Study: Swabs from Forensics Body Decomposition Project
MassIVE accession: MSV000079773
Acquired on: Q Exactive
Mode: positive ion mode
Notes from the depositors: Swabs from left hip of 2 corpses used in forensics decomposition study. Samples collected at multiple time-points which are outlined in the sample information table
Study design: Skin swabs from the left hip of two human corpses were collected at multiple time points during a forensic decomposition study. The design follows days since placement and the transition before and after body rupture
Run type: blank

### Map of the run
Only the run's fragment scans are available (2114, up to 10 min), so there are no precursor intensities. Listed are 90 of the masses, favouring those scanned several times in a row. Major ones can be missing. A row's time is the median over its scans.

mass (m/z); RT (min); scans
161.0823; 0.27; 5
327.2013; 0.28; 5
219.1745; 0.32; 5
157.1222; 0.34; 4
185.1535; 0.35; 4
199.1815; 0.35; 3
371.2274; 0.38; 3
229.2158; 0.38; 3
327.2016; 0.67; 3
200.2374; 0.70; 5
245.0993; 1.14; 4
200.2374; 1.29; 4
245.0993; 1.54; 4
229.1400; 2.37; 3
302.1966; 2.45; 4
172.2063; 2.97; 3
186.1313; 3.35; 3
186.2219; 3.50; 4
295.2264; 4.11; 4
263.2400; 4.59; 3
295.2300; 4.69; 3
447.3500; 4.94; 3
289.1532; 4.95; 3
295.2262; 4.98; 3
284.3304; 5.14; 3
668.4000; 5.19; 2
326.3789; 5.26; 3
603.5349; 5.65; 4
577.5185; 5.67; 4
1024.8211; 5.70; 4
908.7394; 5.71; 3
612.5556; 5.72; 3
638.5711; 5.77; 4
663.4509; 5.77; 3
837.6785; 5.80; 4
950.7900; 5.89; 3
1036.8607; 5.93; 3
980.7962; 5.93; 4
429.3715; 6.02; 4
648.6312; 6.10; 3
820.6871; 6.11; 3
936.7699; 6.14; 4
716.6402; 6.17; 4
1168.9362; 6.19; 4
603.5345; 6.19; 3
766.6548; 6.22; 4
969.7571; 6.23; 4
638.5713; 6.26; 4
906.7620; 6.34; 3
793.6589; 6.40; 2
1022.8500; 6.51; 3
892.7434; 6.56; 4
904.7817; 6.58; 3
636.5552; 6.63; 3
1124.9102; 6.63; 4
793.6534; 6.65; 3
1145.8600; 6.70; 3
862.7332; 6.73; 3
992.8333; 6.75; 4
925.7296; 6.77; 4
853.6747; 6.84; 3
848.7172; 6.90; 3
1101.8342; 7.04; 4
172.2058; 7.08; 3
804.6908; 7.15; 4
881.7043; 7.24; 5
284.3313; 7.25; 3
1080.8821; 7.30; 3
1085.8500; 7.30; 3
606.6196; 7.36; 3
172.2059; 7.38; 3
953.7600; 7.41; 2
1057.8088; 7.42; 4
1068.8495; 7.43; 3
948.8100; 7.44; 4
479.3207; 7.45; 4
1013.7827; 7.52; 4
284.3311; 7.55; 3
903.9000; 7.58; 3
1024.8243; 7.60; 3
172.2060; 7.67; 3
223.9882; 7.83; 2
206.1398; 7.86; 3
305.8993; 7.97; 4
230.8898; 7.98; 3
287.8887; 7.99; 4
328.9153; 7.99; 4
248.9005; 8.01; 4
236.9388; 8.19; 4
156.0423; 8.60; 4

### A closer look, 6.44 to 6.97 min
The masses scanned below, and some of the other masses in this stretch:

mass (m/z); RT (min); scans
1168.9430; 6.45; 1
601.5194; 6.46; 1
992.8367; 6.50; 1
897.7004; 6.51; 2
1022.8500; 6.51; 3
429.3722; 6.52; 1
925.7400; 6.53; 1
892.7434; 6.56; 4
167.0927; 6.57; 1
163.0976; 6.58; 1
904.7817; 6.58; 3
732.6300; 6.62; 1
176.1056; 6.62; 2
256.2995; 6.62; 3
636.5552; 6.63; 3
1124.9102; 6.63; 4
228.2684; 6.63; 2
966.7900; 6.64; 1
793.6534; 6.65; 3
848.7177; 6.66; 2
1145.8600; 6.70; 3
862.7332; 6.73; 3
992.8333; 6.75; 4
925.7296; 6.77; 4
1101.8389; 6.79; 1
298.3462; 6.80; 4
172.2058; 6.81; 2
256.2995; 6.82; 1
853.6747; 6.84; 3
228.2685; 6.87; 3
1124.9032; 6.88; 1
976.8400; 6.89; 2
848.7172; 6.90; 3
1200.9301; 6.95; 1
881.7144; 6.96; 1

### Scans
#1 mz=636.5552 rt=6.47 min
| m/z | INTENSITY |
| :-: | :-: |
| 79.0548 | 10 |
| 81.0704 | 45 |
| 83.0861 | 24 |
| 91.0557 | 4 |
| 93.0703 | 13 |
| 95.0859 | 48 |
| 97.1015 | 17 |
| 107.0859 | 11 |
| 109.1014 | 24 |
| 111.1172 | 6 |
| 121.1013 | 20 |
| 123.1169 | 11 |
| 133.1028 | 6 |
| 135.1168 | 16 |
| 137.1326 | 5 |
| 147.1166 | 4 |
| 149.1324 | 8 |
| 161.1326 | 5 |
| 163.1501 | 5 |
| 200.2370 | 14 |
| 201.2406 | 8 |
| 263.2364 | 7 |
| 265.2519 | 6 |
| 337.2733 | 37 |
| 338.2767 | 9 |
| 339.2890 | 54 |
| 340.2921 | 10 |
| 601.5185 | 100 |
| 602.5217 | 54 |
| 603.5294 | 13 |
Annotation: The fragments point to diacylglycerol: DG 18:1_18:2, C39H70O5, [M+NH4]+. Double-bond positions are not determined.
Assigned peaks: m/z 79.0548 C6H7+; m/z 81.0704 C6H9+; m/z 83.0861 C6H11+; m/z 91.0557 C7H7+; m/z 93.0703 C7H9+; m/z 95.0859 C7H11+; m/z 97.1015 C7H13+; m/z 107.0859 C8H11+; m/z 109.1014 C8H13+; m/z 111.1172 C8H15+; m/z 121.1013 C9H13+; m/z 123.1169 C9H15+; m/z 133.1028 C10H13+; m/z 135.1168 C10H15+; m/z 137.1326 C10H17+; m/z 147.1166 C11H15+; m/z 149.1324 C11H17+; m/z 161.1326 C12H17+; m/z 200.2370 C13H30N+; m/z 263.2364 C18H31O+; m/z 265.2519 C18H33O+; m/z 337.2733 C21H37O3+; m/z 339.2890 C21H39O3+; m/z 601.5185 C39H69O4+

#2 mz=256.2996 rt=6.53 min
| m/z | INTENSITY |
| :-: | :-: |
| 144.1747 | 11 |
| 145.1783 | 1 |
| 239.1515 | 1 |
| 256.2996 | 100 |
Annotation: The ion is C17H38N+.
Assigned peaks: m/z 144.1747 C9H22N+; m/z 256.2996 C17H38N+ (precursor)

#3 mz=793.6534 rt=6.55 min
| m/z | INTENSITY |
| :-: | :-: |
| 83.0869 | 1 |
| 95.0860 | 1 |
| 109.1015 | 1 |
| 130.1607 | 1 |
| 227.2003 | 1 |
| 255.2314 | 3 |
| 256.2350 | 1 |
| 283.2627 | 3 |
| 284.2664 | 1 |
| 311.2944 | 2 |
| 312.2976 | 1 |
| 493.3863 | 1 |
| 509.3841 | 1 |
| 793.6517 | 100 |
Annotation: Best ion formula, uncertain: C48H89O8+.
Assigned peaks: m/z 83.0869 C6H11+; m/z 95.0860 C7H11+; m/z 109.1015 C8H13+; m/z 227.2003 C14H27O2+; m/z 255.2314 C16H31O2+; m/z 283.2627 C18H35O2+; m/z 311.2944 C20H39O2+; m/z 509.3841 C30H53O6+; m/z 793.6517 C48H89O8+ (precursor)

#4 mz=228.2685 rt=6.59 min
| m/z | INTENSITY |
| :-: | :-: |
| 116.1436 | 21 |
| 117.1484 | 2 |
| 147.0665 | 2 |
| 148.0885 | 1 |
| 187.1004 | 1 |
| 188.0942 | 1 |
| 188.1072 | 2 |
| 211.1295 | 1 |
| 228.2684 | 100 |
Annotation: The ion is C15H34N+.
Assigned peaks: m/z 116.1436 C7H18N+; m/z 228.2684 C15H34N+ (precursor)

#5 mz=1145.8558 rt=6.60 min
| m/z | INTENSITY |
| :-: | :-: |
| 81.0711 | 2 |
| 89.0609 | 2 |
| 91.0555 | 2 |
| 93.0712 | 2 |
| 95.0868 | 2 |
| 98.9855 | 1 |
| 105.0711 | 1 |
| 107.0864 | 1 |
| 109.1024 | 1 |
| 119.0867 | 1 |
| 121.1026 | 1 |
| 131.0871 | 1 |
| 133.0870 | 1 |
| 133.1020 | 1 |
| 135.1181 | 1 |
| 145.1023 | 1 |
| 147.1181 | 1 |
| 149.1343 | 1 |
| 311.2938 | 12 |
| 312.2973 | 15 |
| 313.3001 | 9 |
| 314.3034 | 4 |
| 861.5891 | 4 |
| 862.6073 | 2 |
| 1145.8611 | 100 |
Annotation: By mass alone: 133.0870 C6H13O3+, 131.0871 C10H11+, 119.0867 C9H11+, 109.1024 C8H13+, 107.0864 C8H11+, 95.0868 C7H11+, 93.0712 C7H9+, 91.0555 C7H7+, 89.0609 C4H9O2+, 81.0711 C6H9+.

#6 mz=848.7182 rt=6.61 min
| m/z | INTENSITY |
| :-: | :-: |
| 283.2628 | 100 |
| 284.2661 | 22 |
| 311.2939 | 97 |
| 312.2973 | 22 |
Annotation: [M+NH4]+ of C48H94O10; probably CCCCCCCCCCCCCCCCCC(=O)OCCOCCOCCOCCOCCOCCOCCOC(=O)CCCCCCCCCCCCCCC or a near isomer.
Assigned peaks: m/z 283.2628 C18H35O2+; m/z 311.2939 C20H39O2+

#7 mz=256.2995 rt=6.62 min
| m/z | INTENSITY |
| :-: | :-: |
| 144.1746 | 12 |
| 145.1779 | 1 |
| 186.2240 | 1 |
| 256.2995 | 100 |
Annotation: The ion is C17H38N+.
Assigned peaks: m/z 144.1746 C9H22N+; m/z 256.2995 C17H38N+ (precursor)

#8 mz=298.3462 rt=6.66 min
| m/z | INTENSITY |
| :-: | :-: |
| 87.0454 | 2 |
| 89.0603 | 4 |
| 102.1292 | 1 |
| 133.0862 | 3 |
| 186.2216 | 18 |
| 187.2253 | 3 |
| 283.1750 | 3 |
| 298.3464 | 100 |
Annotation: Best ion formula, uncertain: C20H44N+. Likely class: Organonitrogen compounds.
Assigned peaks: m/z 102.1292 C6H16N+; m/z 186.2216 C12H28N+; m/z 298.3464 C20H44N+ (precursor)

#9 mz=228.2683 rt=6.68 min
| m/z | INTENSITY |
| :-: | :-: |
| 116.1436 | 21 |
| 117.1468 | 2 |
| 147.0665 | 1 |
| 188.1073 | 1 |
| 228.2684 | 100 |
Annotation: The ion is C15H34N+.
Assigned peaks: m/z 116.1436 C7H18N+; m/z 228.2684 C15H34N+ (precursor)

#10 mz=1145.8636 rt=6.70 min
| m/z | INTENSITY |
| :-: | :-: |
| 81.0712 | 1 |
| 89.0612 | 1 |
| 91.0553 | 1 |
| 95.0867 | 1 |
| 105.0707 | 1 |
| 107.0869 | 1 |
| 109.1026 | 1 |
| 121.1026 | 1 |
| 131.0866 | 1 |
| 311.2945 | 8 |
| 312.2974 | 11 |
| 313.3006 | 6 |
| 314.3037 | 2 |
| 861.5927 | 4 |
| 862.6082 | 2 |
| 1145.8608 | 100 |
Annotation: By mass alone: 121.1026 C9H13+, 109.1026 C8H13+, 107.0869 C8H11+, 105.0707 C8H9+, 95.0867 C7H11+, 91.0553 C7H7+, 89.0612 C4H9O2+, 81.0712 C6H9+.

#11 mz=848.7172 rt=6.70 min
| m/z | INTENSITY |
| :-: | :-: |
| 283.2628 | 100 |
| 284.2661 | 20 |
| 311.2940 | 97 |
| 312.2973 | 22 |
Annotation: [M+NH4]+ of C48H94O10; probably CCCCCCCCCCCCCCCCCC(=O)OCCOCCOCCOCCOCCOCCOCCOC(=O)CCCCCCCCCCCCCCC or a near isomer.
Assigned peaks: m/z 283.2628 C18H35O2+; m/z 311.2940 C20H39O2+

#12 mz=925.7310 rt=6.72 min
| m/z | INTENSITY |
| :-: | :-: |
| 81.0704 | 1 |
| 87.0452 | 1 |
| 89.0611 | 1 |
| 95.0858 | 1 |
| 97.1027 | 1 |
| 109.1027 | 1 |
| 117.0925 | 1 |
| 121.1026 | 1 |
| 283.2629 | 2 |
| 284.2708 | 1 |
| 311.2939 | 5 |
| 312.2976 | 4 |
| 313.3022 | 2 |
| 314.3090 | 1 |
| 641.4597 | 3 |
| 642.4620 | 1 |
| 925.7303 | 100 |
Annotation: By mass alone: 121.1026 C9H13+, 117.0925 C6H13O2+, 109.1027 C8H13+, 97.1027 C7H13+, 95.0858 C7H11+, 89.0611 C4H9O2+, 87.0452 C4H7O2+, 81.0704 C6H9+.

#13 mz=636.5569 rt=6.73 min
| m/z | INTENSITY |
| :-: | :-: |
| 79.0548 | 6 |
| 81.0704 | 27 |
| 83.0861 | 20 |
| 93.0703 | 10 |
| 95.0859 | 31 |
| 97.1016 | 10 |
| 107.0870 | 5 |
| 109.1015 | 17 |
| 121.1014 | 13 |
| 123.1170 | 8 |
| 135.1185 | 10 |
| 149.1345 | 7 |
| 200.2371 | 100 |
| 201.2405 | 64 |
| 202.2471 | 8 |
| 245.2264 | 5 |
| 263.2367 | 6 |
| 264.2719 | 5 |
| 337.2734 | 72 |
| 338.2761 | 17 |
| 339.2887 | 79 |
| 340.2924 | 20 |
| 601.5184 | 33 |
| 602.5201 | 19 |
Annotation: The ion is C39H74NO5+. Likely class: Glycerolipids.
Assigned peaks: m/z 79.0548 C6H7+; m/z 81.0704 C6H9+; m/z 83.0861 C6H11+; m/z 93.0703 C7H9+; m/z 95.0859 C7H11+; m/z 97.1016 C7H13+; m/z 107.0870 C8H11+; m/z 109.1015 C8H13+; m/z 121.1014 C9H13+; m/z 123.1170 C9H15+; m/z 135.1185 C10H15+; m/z 200.2371 C13H30N+; m/z 245.2264 C18H29+; m/z 263.2367 C18H31O+; m/z 337.2734 C21H37O3+; m/z 339.2887 C21H39O3+; m/z 601.5184 C39H69O4+; m/z 602.5201 C38H68NO4+

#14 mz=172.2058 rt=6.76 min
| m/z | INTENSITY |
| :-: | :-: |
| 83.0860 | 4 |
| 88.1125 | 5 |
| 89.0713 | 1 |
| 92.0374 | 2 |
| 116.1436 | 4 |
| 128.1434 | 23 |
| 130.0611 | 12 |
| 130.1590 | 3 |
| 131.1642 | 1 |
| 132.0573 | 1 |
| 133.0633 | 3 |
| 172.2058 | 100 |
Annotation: C11H26N+; most likely C11H25N as [M+H]+. No structure assigned.
Assigned peaks: m/z 83.0860 C6H11+; m/z 88.1125 C5H14N+; m/z 116.1436 C7H18N+; m/z 128.1434 C8H18N+; m/z 130.1590 C8H20N+; m/z 172.2058 C11H26N+ (precursor)

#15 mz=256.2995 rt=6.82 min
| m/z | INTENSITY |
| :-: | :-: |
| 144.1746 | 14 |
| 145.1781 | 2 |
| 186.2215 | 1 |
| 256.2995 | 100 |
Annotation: The ion is C17H38N+.
Assigned peaks: m/z 144.1746 C9H22N+; m/z 186.2215 C12H28N+; m/z 256.2995 C17H38N+ (precursor)

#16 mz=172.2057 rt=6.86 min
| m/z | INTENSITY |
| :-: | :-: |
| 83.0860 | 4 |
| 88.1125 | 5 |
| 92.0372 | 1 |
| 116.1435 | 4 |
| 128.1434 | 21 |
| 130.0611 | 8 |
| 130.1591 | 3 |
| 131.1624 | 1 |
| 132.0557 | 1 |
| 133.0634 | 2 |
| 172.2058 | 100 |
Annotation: C11H26N+; most likely C11H25N as [M+H]+. No structure assigned.
Assigned peaks: m/z 83.0860 C6H11+; m/z 88.1125 C5H14N+; m/z 116.1435 C7H18N+; m/z 128.1434 C8H18N+; m/z 130.1591 C8H20N+; m/z 172.2058 C11H26N+ (precursor)

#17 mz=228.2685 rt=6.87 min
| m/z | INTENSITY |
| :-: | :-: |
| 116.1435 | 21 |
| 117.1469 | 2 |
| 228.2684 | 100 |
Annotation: The ion is C15H34N+. Likely class: Organonitrogen compounds.
Assigned peaks: m/z 116.1435 C7H18N+; m/z 228.2684 C15H34N+ (precursor)

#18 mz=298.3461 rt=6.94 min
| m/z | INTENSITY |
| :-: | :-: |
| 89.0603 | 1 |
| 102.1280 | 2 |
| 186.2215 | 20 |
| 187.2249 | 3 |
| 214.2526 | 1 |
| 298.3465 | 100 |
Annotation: The ion is C20H44N+.
Assigned peaks: m/z 102.1280 C6H16N+; m/z 186.2215 C12H28N+; m/z 214.2526 C14H32N+; m/z 298.3465 C20H44N+ (precursor)

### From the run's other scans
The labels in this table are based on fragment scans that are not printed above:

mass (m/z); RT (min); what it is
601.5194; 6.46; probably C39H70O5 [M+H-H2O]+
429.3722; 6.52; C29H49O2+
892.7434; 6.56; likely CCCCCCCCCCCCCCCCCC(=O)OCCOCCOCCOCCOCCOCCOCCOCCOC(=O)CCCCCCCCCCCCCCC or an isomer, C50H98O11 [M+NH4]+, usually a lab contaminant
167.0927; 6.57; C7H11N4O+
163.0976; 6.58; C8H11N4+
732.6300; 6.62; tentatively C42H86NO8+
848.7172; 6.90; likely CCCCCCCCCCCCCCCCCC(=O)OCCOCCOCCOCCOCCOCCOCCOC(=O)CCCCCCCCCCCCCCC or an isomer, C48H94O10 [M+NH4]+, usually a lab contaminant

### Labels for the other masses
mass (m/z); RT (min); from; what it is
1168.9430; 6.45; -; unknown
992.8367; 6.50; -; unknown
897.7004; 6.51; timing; probably [M+Na]+ of the molecule that gives 892.7434 (C50H98O11), usually a lab contaminant
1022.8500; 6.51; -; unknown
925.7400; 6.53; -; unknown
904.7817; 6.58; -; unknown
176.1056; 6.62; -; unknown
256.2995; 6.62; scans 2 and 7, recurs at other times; C17H38N+ (perhaps background, or a peak's tail)
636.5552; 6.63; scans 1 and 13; DG 18:1_18:2, C39H70O5 [M+NH4]+
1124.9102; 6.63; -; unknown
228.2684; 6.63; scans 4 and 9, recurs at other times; C15H34N+ (perhaps background, or a peak's tail)
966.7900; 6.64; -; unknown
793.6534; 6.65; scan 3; tentatively C48H89O8+
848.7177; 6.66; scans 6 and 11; likely CCCCCCCCCCCCCCCCCC(=O)OCCOCCOCCOCCOCCOCCOCCOC(=O)CCCCCCCCCCCCCCC or an isomer, C48H94O10 [M+NH4]+, usually a lab contaminant
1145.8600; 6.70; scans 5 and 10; unknown
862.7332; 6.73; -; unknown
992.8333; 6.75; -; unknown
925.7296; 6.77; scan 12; unknown
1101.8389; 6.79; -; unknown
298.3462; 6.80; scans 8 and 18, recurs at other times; tentatively C20H44N+ (perhaps background, or a peak's tail)
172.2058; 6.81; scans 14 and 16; probably C11H25N [M+H]+
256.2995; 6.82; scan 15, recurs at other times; C17H38N+ (perhaps background, or a peak's tail)
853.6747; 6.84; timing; probably [M+Na]+ of the molecule that gives 848.7172 (C48H94O10), usually a lab contaminant
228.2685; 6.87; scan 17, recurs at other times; C15H34N+ (perhaps background, or a peak's tail)
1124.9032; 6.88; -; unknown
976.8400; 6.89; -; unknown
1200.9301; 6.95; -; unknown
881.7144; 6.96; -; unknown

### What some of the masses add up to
- At 6.56 min, 2 masses probably come from one molecule, likely CCCCCCCCCCCCCCCCCC(=O)OCCOCCOCCOCCOCCOCCOCCOCCOC(=O)CCCCCCCCCCCCCCC or an isomer (C50H98O11), usually a lab contaminant: 892.7434 [M+NH4]+ and 897.7004 [M+Na]+.
- At 6.90 min, 2 masses probably come from one molecule, likely CCCCCCCCCCCCCCCCCC(=O)OCCOCCOCCOCCOCCOCCOCCOC(=O)CCCCCCCCCCCCCCC or an isomer (C48H94O10), usually a lab contaminant: 848.7172 [M+NH4]+ and 853.6747 [M+Na]+.